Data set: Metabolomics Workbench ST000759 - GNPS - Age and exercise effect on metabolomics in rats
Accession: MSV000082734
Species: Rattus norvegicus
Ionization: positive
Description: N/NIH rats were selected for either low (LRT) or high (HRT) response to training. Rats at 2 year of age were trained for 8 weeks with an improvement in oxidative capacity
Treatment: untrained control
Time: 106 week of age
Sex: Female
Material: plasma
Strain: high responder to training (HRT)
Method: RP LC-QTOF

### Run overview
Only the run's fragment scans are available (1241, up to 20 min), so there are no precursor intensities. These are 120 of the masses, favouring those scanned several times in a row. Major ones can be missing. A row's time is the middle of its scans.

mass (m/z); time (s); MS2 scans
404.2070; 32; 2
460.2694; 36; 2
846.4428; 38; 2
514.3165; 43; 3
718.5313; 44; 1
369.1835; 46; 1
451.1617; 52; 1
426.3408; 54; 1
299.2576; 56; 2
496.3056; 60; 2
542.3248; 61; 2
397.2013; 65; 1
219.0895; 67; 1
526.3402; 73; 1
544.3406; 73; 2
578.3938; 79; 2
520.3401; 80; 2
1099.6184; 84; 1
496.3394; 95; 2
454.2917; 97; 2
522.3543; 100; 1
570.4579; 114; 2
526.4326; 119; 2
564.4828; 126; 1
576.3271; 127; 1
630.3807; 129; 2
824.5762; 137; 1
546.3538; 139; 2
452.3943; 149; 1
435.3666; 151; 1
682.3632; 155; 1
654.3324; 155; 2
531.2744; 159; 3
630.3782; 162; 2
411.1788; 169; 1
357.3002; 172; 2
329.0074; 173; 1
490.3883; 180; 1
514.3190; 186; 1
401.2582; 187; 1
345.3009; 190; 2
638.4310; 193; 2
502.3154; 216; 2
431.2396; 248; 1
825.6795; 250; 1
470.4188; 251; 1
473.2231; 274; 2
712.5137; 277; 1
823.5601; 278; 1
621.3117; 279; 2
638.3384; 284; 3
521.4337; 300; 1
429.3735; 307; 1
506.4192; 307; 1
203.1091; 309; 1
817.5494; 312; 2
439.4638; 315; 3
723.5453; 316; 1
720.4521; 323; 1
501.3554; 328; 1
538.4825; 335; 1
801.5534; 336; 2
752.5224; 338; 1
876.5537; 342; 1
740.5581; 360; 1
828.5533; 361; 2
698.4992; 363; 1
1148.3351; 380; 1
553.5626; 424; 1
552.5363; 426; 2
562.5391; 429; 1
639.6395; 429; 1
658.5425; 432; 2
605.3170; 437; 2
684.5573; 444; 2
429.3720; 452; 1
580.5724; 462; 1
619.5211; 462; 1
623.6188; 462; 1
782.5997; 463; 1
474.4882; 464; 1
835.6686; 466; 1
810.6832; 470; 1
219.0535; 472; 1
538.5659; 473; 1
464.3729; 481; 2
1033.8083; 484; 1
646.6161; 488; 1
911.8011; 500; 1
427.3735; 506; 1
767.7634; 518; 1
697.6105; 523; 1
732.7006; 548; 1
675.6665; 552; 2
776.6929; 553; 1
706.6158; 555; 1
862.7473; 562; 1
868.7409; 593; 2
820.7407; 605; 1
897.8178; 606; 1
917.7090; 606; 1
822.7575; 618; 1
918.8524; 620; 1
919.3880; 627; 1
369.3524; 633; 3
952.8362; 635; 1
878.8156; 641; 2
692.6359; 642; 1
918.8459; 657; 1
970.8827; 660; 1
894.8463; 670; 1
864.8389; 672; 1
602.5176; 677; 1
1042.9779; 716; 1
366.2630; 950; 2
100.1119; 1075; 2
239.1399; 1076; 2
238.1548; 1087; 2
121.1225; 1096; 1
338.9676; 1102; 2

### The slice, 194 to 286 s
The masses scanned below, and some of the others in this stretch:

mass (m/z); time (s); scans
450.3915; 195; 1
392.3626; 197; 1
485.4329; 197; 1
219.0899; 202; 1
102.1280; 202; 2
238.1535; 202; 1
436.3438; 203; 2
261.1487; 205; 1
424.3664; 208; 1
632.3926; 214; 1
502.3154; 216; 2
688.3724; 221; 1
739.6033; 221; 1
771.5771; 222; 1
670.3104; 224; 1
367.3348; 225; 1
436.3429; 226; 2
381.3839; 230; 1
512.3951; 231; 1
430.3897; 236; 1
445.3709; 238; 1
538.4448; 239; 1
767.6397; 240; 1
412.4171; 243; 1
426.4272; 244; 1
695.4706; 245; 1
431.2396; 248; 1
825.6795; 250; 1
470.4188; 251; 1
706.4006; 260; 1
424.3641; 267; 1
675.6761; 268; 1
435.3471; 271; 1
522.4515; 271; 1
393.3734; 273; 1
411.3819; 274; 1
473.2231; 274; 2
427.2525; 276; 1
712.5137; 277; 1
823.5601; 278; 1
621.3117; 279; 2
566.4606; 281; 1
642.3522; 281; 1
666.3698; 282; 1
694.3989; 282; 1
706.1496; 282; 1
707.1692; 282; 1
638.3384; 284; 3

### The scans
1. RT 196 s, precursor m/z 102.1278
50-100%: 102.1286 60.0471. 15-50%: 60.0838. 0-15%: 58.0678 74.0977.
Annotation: Best ion formula, uncertain: C6H16N+.

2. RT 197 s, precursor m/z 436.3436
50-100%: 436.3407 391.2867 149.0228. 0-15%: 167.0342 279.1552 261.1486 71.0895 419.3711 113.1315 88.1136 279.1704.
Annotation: Ion C26H46NO4+, likely [M+NH4]+ of C26H42O4; structure open. Estimated probability 0.94.
Peak formulas, by exact mass:
- 149.0228: C8H5O3+
- 167.0342: C8H7O4+
- 391.2867: C24H39O4+ (C2H7N lost)
- 436.3407: C26H46NO4+ precursor

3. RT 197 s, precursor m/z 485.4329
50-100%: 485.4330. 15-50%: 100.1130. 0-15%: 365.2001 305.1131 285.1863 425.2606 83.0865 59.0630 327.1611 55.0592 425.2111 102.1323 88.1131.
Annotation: Small ions: 100.1130 C6H14N+. Formula candidates: C28H57N2O4+ 0.27. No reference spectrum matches.

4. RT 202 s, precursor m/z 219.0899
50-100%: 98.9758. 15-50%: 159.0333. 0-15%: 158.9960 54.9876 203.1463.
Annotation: Likely metal adduct ion. Estimated probability 0.71.

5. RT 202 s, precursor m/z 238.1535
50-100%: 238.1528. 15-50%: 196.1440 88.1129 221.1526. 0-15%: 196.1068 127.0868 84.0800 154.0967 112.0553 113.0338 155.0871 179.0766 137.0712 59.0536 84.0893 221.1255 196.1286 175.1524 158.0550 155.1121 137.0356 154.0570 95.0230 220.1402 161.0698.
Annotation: Losses from the precursor: NH3 to 221.1255, C3H6 to 196.1068. Small ions: 113.0338 C4H5N2O2+, 88.1129 C5H14N+, 84.0800 C5H10N+. Commonly read as 84.0800 (lysine or pipecolate immonium), though other structures fit. No confident formula. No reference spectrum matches.

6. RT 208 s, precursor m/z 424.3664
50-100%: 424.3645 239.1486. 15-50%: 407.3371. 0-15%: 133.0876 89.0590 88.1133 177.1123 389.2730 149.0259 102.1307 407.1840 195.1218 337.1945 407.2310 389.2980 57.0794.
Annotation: [M+NH4]+ of C22H46O6: Laureth-5, CCCCCCCCCCCCOCCOCCOCCOCCOCCO, or an isomer much like it. Estimated probability 0.93. Class: Organooxygen compounds.
Chance of each structure for C22H46O6 [M+NH4]+:
- Laureth-5, CCCCCCCCCCCCOCCOCCOCCOCCOCCO: 0.38
- CCCCCCCCCCC(C)OCCOCCOCCOCCOCCO: 0.04
- other: 0.58
Peak formulas, by exact mass:
- 239.1486: C10H23O6+ (C12H27N lost)
- 407.3371: C22H47O6+ (NH3 lost)
- 424.3645: C22H50NO6+ precursor

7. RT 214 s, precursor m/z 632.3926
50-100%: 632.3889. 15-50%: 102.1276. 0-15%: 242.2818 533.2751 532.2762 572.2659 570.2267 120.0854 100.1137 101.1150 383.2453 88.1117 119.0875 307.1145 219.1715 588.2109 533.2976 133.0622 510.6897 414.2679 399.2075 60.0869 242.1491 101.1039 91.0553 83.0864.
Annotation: Small ions: 102.1276 C6H16N+, 88.1117 C5H14N+. No confident formula. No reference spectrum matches.

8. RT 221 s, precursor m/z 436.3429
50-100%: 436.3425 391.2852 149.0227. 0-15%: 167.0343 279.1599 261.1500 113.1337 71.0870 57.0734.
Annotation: Ion C26H46NO4+, likely [M+NH4]+ of C26H42O4; structure open. Estimated probability 0.94.
Peak formulas, by exact mass:
- 149.0227: C8H5O3+
- 167.0343: C8H7O4+
- 279.1599: C16H23O4+ (C10H23N lost)
- 391.2852: C24H39O4+ (C2H7N lost)
- 436.3425: C26H46NO4+ precursor

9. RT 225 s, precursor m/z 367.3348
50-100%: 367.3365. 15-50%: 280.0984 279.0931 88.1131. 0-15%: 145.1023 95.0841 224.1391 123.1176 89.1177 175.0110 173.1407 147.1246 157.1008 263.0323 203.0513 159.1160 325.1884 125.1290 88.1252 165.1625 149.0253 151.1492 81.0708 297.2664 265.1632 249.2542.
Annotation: Small ions: 157.1008 C12H13+, 147.1246 C5H15N4O+, 145.1023 C11H13+, 123.1176 C9H15+, 88.1131 C5H14N+. No confident formula. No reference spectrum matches.

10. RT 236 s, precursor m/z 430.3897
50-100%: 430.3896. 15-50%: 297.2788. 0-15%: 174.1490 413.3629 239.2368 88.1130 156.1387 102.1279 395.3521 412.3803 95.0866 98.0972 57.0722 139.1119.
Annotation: Composition C25H52NO4+; not identified further. Estimated probability 1.00.
Peak formulas, by exact mass:
- 88.1130: C5H14N+
- 102.1279: C6H16N+
- 156.1387: C9H18NO+
- 174.1490: C9H20NO2+
- 239.2368: C16H31O+ (C9H21NO3 lost)
- 297.2788: C19H37O2+ (C6H15NO2 lost)
- 395.3521: C25H47O3+ (H2O + NH3 lost)
- 412.3803: C25H50NO3+ (H2O lost)
- 413.3629: C25H49O4+ (NH3 lost)
- 430.3896: C25H52NO4+ precursor

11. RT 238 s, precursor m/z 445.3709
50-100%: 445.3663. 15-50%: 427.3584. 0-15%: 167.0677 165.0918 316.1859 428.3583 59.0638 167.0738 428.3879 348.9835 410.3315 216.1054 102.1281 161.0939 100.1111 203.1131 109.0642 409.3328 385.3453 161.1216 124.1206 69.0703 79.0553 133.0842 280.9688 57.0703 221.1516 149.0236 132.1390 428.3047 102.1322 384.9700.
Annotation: Losses from the precursor: H2O to 427.3584, H2O + NH3 to 410.3315. Small ions: 102.1281 C6H16N+, 100.1111 C6H14N+, 79.0553 C6H7+, 69.0703 C5H9+, 57.0703 C4H9+. No confident formula. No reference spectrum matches.

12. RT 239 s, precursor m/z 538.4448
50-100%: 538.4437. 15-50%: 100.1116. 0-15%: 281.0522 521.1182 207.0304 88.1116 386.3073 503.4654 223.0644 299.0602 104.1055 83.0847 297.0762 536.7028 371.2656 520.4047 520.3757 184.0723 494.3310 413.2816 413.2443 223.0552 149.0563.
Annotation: Small ions: 100.1116 C6H14N+, 88.1116 C5H14N+, 83.0847 C6H11+. No confident formula. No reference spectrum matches.

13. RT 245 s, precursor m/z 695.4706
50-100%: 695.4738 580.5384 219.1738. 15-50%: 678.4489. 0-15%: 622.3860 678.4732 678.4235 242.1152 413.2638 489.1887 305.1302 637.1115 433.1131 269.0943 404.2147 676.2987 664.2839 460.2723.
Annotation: Best ion formula, uncertain: C40H63N4O6+. Estimated probability 0.67.
Peak formulas, by exact mass:
- 219.1738: C15H23O+
- 305.1302: C19H17N2O2+
- 413.2638: C21H37N2O6+
- 622.3860: C36H52N3O6+ (C4H11N lost)
- 678.4489: C40H60N3O6+ (NH3 lost)
- 695.4738: C40H63N4O6+ precursor

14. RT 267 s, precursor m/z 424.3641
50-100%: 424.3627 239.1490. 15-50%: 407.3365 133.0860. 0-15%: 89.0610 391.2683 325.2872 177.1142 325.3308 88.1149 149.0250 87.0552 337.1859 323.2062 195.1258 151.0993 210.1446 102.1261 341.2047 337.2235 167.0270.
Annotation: [M+NH4]+ of C22H46O6: Laureth-5, CCCCCCCCCCCCOCCOCCOCCOCCOCCO, or an isomer much like it. Estimated probability 0.93.
Chance of each structure for C22H46O6 [M+NH4]+:
- Laureth-5, CCCCCCCCCCCCOCCOCCOCCOCCOCCO: 0.38
- CCCCCCCCCCC(C)OCCOCCOCCOCCOCCO: 0.04
- other: 0.58
Peak formulas, by exact mass:
- 239.1490: C10H23O6+ (C12H27N lost)
- 407.3365: C22H47O6+ (NH3 lost)
- 424.3627: C22H50NO6+ precursor

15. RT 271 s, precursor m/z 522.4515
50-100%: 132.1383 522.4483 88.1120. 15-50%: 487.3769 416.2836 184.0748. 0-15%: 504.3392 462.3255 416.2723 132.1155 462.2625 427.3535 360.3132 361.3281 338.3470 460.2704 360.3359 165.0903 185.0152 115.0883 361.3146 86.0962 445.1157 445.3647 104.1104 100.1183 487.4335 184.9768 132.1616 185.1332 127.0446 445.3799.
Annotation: Small ions: 132.1383 C7H18NO+, 88.1120 C5H14N+, 86.0962 C5H12N+. No confident formula. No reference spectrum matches.

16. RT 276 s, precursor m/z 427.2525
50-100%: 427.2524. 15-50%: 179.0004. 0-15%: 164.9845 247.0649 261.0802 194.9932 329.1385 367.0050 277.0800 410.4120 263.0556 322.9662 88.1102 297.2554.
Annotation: Formula candidates: C23H39O5S+ 0.13. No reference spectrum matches.

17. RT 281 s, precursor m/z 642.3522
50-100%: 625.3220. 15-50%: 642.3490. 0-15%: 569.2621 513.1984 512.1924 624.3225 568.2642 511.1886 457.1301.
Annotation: Losses from the precursor: NH3 to 625.3220. Formula candidates: C36H49N3NaO6+ 0.16; C39H46F2N3O3+ 0.10. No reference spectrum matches.

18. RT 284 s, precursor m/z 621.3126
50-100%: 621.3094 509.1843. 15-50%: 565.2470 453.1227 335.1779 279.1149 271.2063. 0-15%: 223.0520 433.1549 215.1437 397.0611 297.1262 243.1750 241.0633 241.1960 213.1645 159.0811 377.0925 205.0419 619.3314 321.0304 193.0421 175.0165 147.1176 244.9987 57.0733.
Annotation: Ion C33H51O7P2+, likely [M+H]+ of C33H50O7P2; structure open. Estimated probability 0.96.
Peak formulas, by exact mass:
- 159.0811: C11H11O+
- 213.1645: C16H21+
- 215.1437: C15H19O+
- 223.0520: C11H12O3P+
- 241.1960: C18H25+
- 243.1750: C17H23O+
- 271.2063: C19H27O+
- 279.1149: C15H20O3P+
- 377.0925: C15H23O7P2+
- 397.0611: C17H19O7P2+
- 433.1549: C19H31O7P2+ (C14H20 lost)
- 453.1227: C21H27O7P2+ (C12H24 lost)
- 509.1843: C25H35O7P2+ (C8H16 lost)
- 565.2470: C29H43O7P2+ (C4H8 lost)
- 621.3094: C33H51O7P2+ precursor

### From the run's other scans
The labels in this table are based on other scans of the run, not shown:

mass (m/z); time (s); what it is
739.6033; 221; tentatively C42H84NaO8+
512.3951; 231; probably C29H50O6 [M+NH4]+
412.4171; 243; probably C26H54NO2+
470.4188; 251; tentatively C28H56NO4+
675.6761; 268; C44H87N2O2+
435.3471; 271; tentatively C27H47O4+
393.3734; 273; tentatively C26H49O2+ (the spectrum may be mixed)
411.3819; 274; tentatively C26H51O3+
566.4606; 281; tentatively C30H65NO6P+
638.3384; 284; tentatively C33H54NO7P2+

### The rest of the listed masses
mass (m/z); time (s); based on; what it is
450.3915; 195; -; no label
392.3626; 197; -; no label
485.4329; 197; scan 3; no label
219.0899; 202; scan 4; probably a metal adduct ion
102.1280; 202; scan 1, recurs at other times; tentatively C6H16N+ (perhaps background, or a peak's tail)
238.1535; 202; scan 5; no label
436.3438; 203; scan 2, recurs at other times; probably C26H42O4 [M+NH4]+ (perhaps background, or a peak's tail)
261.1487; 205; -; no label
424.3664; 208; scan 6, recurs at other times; Laureth-5 or an isomer, C22H46O6 [M+NH4]+, usually a lab contaminant (perhaps background, or a peak's tail)
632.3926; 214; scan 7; no label
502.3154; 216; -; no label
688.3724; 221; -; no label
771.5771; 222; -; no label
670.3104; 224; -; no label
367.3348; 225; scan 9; no label
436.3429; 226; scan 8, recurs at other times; probably C26H42O4 [M+NH4]+ (perhaps background, or a peak's tail)
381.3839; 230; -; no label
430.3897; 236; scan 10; C25H52NO4+
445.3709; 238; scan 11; no label
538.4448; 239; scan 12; no label
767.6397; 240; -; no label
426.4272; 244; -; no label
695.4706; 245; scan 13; tentatively C40H63N4O6+
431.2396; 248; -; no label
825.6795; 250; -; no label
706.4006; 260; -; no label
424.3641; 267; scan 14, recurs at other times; Laureth-5 or an isomer, C22H46O6 [M+NH4]+, usually a lab contaminant (perhaps background, or a peak's tail)
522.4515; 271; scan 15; no label
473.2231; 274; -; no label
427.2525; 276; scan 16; no label
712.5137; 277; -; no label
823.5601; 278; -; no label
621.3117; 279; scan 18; probably C33H50O7P2 [M+H]+
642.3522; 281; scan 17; no label
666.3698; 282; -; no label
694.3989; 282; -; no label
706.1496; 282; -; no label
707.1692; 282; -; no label